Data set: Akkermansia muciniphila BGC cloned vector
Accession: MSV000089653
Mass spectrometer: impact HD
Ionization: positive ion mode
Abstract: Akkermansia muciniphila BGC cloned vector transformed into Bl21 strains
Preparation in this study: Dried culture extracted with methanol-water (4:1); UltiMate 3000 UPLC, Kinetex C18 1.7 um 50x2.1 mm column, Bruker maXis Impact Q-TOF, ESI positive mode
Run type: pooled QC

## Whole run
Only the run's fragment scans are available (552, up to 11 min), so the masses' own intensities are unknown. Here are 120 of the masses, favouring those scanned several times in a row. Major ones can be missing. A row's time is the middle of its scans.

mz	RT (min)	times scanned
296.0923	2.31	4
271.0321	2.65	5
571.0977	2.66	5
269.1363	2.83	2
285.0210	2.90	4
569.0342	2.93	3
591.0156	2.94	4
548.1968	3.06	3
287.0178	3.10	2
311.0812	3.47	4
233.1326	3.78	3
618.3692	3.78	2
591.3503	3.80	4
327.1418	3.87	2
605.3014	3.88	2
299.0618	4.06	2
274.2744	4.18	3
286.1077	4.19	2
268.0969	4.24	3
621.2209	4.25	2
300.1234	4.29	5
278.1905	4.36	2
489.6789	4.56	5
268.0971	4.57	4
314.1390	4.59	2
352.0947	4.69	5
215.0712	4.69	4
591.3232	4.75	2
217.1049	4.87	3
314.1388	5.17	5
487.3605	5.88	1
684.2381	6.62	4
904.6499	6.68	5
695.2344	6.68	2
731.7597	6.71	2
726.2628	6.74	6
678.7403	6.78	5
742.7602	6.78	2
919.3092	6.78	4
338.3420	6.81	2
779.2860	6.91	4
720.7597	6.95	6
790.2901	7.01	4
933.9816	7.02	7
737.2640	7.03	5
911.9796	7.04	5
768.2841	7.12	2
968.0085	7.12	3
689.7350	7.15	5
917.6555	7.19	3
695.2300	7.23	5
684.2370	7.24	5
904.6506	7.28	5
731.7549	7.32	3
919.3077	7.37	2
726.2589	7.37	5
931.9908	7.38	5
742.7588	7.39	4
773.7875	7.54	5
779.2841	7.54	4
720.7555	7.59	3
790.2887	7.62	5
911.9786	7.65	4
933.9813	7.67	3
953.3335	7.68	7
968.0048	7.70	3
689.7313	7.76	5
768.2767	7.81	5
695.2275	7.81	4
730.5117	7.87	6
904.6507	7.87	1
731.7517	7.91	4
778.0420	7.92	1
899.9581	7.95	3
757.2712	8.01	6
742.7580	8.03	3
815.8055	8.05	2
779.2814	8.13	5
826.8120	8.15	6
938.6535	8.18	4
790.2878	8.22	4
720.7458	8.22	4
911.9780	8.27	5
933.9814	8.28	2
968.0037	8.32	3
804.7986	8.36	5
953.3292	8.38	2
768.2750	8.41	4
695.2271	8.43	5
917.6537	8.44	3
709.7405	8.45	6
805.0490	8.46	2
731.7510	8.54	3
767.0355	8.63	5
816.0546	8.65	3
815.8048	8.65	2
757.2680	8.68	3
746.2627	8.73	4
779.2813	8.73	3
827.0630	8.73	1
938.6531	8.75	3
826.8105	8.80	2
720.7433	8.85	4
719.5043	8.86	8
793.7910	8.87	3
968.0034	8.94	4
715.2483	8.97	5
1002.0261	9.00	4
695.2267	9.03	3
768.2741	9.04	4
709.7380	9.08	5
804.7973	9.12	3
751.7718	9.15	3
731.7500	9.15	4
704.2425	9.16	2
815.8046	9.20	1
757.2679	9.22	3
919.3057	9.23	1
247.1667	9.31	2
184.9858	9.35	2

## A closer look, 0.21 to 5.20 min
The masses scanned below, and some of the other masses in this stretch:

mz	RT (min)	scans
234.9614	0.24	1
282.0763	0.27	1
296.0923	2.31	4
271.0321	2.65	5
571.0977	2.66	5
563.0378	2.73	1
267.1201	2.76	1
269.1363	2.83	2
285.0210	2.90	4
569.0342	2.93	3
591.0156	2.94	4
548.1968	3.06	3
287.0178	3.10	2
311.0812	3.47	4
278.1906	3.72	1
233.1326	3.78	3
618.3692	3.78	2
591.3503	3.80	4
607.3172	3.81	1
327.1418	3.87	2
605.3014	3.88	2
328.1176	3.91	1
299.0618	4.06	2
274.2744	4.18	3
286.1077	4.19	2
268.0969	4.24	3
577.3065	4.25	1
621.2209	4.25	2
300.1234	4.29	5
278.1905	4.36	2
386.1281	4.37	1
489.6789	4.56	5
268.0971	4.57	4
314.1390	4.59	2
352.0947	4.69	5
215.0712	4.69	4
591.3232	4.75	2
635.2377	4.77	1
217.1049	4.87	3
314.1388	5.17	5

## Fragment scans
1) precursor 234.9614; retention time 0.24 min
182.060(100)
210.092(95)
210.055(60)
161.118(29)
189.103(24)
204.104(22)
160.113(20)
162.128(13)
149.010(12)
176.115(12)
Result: No formula scored well. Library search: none.

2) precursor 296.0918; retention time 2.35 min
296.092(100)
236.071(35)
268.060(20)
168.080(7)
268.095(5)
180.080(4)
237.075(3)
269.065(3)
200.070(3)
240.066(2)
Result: Mass differences fit C2H4 to 268.060, C2H4O2 to 236.071. Ranked ion formulas (unconfirmed): C9H18N3O6S+, score 0.19. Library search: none.

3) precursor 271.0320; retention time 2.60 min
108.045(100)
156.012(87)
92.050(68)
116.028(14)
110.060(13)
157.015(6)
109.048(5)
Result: Neutral formula C9H10N4O2S2 ([M+H]+); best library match sulfamethizole, SMILES Cc1nnc(NS(=O)(=O)c2ccc(N)cc2)s1.

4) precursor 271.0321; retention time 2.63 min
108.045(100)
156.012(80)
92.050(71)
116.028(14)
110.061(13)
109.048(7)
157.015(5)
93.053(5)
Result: C9H10N4O2S2, seen as [M+H]+. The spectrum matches sulfamethizole, Cc1nnc(NS(=O)(=O)c2ccc(N)cc2)s1 (MSI level 2).

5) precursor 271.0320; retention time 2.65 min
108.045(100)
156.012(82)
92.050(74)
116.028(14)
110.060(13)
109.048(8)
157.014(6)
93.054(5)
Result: [M+H]+, C9H10N4O2S2, Nc1ccc(S(=O)(=O)Nc2nnc(C)s2)cc1, sulfamethizole [level 2]

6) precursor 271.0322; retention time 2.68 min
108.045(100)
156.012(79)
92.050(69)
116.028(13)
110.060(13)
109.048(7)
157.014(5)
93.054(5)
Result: Putatively sulfamethizole (C9H10N4O2S2, [M+H]+): Cc1nnc(NS(=O)(=O)c2ccc(N)cc2)s1

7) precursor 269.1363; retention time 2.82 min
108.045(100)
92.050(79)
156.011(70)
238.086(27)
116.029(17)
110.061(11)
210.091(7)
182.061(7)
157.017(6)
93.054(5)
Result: Fragments with one fitting formula: 110.061 C6H8NO+, 92.050 C6H6N+. No formula scored well. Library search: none.

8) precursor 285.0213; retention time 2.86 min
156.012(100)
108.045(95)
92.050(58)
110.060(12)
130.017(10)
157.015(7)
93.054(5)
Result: Neutral formula C10H9ClN4O2S ([M+H]+); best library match Sulfachloropyridazine, SMILES Nc1ccc(S(=O)(=O)Nc2ccc(Cl)nn2)cc1. (Benzene and substituted derivatives)

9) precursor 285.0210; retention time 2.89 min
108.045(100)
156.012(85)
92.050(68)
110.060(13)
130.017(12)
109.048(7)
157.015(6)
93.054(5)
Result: Putatively Sulfachloropyridazine (C10H9ClN4O2S, [M+H]+): Nc1ccc(S(=O)(=O)Nc2ccc(Cl)nn2)cc1

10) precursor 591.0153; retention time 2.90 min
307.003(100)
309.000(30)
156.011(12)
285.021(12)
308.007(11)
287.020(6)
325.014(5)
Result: Elutes with scan 8, and the two masses fit one molecule, C10H9ClN4O2S, as [M+H]+ there and [2M+Na]+ here. So this ion is probably C20H18Cl2N8NaO4S2+.

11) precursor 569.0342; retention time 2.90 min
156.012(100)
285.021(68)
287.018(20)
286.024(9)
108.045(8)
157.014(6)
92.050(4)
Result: Comes out with scan 8, and the two masses fit one molecule, C10H9ClN4O2S, as [M+H]+ there and [2M+H]+ here. So this ion is probably C20H19Cl2N8O4S2+.

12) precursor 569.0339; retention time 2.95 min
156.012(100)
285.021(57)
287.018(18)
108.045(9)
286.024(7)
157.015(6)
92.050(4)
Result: Appears at about the same time as scan 8, and together they fit one molecule, C10H9ClN4O2S, as [M+H]+ there and [2M+H]+ here. The ion is then C20H19Cl2N8O4S2+.

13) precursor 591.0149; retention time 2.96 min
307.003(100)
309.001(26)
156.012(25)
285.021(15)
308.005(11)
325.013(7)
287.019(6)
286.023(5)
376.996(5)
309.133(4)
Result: Comes out with scan 8, and the two masses fit one molecule, C10H9ClN4O2S, as [M+H]+ there and [2M+Na]+ here. That would make the ion C20H18Cl2N8NaO4S2+.

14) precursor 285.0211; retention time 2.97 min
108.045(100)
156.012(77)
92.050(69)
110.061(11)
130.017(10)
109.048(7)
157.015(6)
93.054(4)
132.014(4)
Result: [M+H]+ of Sulfachloropyridazine (C10H9ClN4O2S); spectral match. Nc1ccc(S(=O)(=O)Nc2ccc(Cl)nn2)cc1

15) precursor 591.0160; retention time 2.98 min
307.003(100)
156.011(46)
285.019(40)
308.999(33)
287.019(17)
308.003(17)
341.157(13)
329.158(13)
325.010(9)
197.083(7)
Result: Elutes with scan 8, and together they fit one molecule, C10H9ClN4O2S, as [M+H]+ there and [2M+Na]+ here. That would make the ion C20H18Cl2N8NaO4S2+.

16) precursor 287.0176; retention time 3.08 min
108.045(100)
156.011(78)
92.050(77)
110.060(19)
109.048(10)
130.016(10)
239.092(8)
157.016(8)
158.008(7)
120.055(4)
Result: Fragments with one fitting formula: 108.045 C6H6NO+. No formula scored well. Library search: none.

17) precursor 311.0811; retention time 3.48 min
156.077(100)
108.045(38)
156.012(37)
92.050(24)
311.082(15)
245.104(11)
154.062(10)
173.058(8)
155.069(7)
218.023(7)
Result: [M+H]+ of C12H14N4O4S, probably Sulfadimethoxine, COc1cc(NS(=O)(=O)c2ccc(N)cc2)nc(OC)n1. (p = 0.79). Likely class: Benzene and substituted derivatives.
Chance of each structure for C12H14N4O4S [M+H]+: Sulfadimethoxine, COc1cc(NS(=O)(=O)c2ccc(N)cc2)nc(OC)n1 79%; sulphamoprine, COc1cc(OC)nc(NS(=O)(=O)c2ccc(N)cc2)n1 9%; Sulfadoxine, COc1ncnc(NS(=O)(=O)c2ccc(N)cc2)c1OC 5%; something else 7%

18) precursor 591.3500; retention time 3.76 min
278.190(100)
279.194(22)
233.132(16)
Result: Ranked ion formulas (unconfirmed): C29H55N2O6S2+, score 0.24. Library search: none.

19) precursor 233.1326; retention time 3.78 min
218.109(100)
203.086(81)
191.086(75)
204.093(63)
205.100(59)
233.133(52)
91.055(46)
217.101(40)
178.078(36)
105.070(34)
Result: Ion formula C18H17+; adduct and structure open. (p = 1.00) Likely class: Dibenzocycloheptenes.

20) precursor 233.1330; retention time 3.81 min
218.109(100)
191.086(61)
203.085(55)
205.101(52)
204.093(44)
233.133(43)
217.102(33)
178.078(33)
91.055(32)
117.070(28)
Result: Ion formula C18H17+; adduct and structure open. (p = 1.00) Likely class: Dibenzocycloheptenes.

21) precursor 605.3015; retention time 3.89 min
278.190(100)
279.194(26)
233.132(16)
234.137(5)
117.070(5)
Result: Ranked ion formulas (unconfirmed): C38H41N2O5+, score 0.11. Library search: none.

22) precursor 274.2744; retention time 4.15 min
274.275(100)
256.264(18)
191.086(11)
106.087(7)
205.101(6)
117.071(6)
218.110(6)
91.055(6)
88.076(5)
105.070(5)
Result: Mass differences fit H2O to 256.264. Ion formula C16H36NO2+; adduct and structure open.

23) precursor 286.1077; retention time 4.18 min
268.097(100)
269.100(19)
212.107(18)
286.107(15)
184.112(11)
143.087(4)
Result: Mass differences fit H2O to 268.097, C2H2O3 to 212.107. [M+H]+ of C16H15NO4, probably Coumarin 343, O=C(O)c1cc2cc3c4c(c2oc1=O)CCCN4CCC3. (p = 0.82). Likely class: Coumarins and derivatives.
Chance of each structure for C16H15NO4 [M+H]+: Coumarin 343, O=C(O)c1cc2cc3c4c(c2oc1=O)CCCN4CCC3 82%; something else 18%

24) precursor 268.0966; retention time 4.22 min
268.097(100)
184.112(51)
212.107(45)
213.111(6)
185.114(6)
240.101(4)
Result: Comes out with scan 23, and together they fit one molecule, C16H15NO4, as [M+H]+ there and [M+H-H2O]+ here. That would make the ion C16H14NO3+.

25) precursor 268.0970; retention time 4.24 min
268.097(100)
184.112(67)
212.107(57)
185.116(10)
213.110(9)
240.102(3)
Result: Elutes with scan 23, and the two masses fit one molecule, C16H15NO4, as [M+H]+ there and [M+H-H2O]+ here. The ion is then C16H14NO3+.

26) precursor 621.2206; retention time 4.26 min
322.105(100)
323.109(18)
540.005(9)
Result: Best ion formula, uncertain: C34H34N2NaO8+. (p = 0.81)

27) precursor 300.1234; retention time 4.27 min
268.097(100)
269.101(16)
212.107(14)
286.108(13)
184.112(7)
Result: Likely formula C17H17NO4 ([M+H]+, ion C17H18NO4+). (p = 1.00). Likely class: Coumarins and derivatives.
Chance of each structure for C17H17NO4 [M+H]+: COC(=O)c1cc2cc3c4c(c2oc1=O)CCCN4CCC3 (in silico) 20%; something else 80%

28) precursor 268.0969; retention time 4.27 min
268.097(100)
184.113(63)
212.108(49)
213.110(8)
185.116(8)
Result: Elutes with scan 23, and together they fit one molecule, C16H15NO4, as [M+H]+ there and [M+H-H2O]+ here. That would make the ion C16H14NO3+.

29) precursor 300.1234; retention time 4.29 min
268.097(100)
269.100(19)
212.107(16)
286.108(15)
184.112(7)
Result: Likely formula C17H17NO4 ([M+H]+, ion C17H18NO4+). (p = 1.00). Likely class: Coumarins and derivatives.
Chance of each structure for C17H17NO4 [M+H]+: COC(=O)c1cc2cc3c4c(c2oc1=O)CCCN4CCC3 (in silico) 20%; something else 80%

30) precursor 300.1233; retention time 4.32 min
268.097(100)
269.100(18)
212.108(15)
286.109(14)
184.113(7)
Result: Likely formula C17H17NO4 ([M+H]+, ion C17H18NO4+). (p = 1.00). Likely class: Coumarins and derivatives.
Chance of each structure for C17H17NO4 [M+H]+: COC(=O)c1cc2cc3c4c(c2oc1=O)CCCN4CCC3 (in silico) 20%; something else 80%

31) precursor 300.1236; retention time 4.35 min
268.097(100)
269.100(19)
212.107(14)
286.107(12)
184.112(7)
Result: Likely formula C17H17NO4 ([M+H]+, ion C17H18NO4+). (p = 1.00).
Chance of each structure for C17H17NO4 [M+H]+: COC(=O)c1cc2cc3c4c(c2oc1=O)CCCN4CCC3 (in silico) 20%; something else 80%

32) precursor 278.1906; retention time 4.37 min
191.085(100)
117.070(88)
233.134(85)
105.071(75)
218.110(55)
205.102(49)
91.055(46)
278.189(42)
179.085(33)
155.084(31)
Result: Ion formula C20H24N+; adduct and structure open. (p = 1.00)

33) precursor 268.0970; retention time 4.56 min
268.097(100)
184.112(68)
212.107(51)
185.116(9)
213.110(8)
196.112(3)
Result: Ion formula C16H14NO3+; adduct and structure open. (p = 0.99) Likely class: Coumarins and derivatives. Possibly formed in the source.

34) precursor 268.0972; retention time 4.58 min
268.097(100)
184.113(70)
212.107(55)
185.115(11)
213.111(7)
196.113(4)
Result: Ion formula C16H14NO3+; adduct and structure open. (p = 0.99) Likely class: Coumarins and derivatives. Possibly formed in the source.

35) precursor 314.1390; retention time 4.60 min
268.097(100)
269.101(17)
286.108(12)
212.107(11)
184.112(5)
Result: [M+H]+ of C18H19NO4: Coumarin 314, CCOC(=O)c1cc2cc3c4c(c2oc1=O)CCCN4CCC3, or an isomer much like it. (p = 0.95). Likely class: Coumarins and derivatives.
Chance of each structure for C18H19NO4 [M+H]+: Coumarin 314, CCOC(=O)c1cc2cc3c4c(c2oc1=O)CCCN4CCC3 45%; something else 55%

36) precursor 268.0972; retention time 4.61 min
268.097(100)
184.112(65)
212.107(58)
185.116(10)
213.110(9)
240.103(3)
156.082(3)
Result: Ion formula C16H14NO3+; adduct and structure open. Possibly formed in the source. (p = 0.99)

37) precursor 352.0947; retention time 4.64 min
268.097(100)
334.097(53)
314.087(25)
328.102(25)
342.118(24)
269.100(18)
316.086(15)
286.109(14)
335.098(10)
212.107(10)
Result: [M+K]+ of C18H19NO4, probably Coumarin 314, CCOC(=O)c1cc2cc3c4c(c2oc1=O)CCCN4CCC3. Much of the strong signal is not assigned to this ion.

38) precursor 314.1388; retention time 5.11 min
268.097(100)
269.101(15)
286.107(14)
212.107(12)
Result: Ion formula C18H20NO4+; adduct and structure open. (p = 1.00) Likely class: Coumarins and derivatives.

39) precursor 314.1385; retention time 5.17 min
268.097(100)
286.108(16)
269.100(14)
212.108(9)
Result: Mass differences fit C2H4 to 286.108, C2H6O to 268.097. Tentatively Coumarin 314, CCOC(=O)c1cc2cc3c4c(c2oc1=O)CCCN4CCC3 (C18H19NO4, [M+H]+). (p = 0.60). Likely class: Coumarins and derivatives.
Chance of each structure for C18H19NO4 [M+H]+: Coumarin 314, CCOC(=O)c1cc2cc3c4c(c2oc1=O)CCCN4CCC3 60%; something else 40%

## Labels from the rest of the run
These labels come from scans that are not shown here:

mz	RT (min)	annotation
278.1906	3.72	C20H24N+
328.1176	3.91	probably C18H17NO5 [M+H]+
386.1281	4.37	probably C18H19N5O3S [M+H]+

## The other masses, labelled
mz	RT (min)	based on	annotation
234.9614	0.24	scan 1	unknown
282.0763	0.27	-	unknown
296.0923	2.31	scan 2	unknown
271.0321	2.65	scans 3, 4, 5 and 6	putatively sulfamethizole, C9H10N4O2S2 [M+H]+, often an added standard
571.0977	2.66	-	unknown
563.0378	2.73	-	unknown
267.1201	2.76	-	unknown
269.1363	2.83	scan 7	unknown
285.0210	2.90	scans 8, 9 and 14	putatively Sulfachloropyridazine, C10H9ClN4O2S [M+H]+, often an added standard
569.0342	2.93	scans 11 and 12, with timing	probably [2M+H]+ of the molecule that gives 285.0210 (putatively Sulfachloropyridazine), often an added standard
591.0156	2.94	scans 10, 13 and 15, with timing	probably [2M+Na]+ of the molecule that gives 285.0210 (putatively Sulfachloropyridazine), often an added standard
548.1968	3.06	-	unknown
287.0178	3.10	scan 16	unknown
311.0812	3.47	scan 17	likely Sulfadimethoxine, C12H14N4O4S [M+H]+, often an added standard
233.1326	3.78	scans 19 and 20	C18H17+
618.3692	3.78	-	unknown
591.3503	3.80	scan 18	unknown
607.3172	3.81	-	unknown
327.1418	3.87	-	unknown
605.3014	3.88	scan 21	unknown
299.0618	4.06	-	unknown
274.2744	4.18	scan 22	probably C16H36NO2+
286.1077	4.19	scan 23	likely Coumarin 343, C16H15NO4 [M+H]+, usually a lab contaminant
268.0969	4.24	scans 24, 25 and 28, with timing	probably [M+H-H2O]+ of the molecule that gives 286.1077 (likely Coumarin 343), usually a lab contaminant
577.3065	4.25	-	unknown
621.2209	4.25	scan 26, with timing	probably [2M+Na]+ of the molecule that gives 300.1234 (C17H17NO4)
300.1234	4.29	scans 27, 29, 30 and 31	probably C17H17NO4 [M+H]+
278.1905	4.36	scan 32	C20H24N+
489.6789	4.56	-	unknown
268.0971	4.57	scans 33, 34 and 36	C16H14NO3+
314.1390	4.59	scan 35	Coumarin 314 or an isomer, C18H19NO4 [M+H]+, usually a lab contaminant
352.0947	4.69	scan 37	likely Coumarin 314, C18H19NO4 [M+K]+ (the spectrum may be mixed), usually a lab contaminant
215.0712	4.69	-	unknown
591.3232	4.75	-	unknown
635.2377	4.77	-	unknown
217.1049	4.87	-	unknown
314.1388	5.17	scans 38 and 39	tentatively Coumarin 314, C18H19NO4 [M+H]+, usually a lab contaminant

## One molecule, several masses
- At 2.90 min, 3 masses probably come from one molecule, putatively Sulfachloropyridazine (C10H9ClN4O2S), often an added standard: 285.0210 [M+H]+, 569.0342 [2M+H]+ and 591.0156 [2M+Na]+.
- At 4.19 min, 2 masses probably come from one molecule, likely Coumarin 343 (C16H15NO4), usually a lab contaminant: 286.1077 [M+H]+ and 268.0969 [M+H-H2O]+.
- At 4.29 min, 2 masses probably come from one molecule, C17H17NO4: 300.1234 [M+H]+ and 621.2209 [2M+Na]+.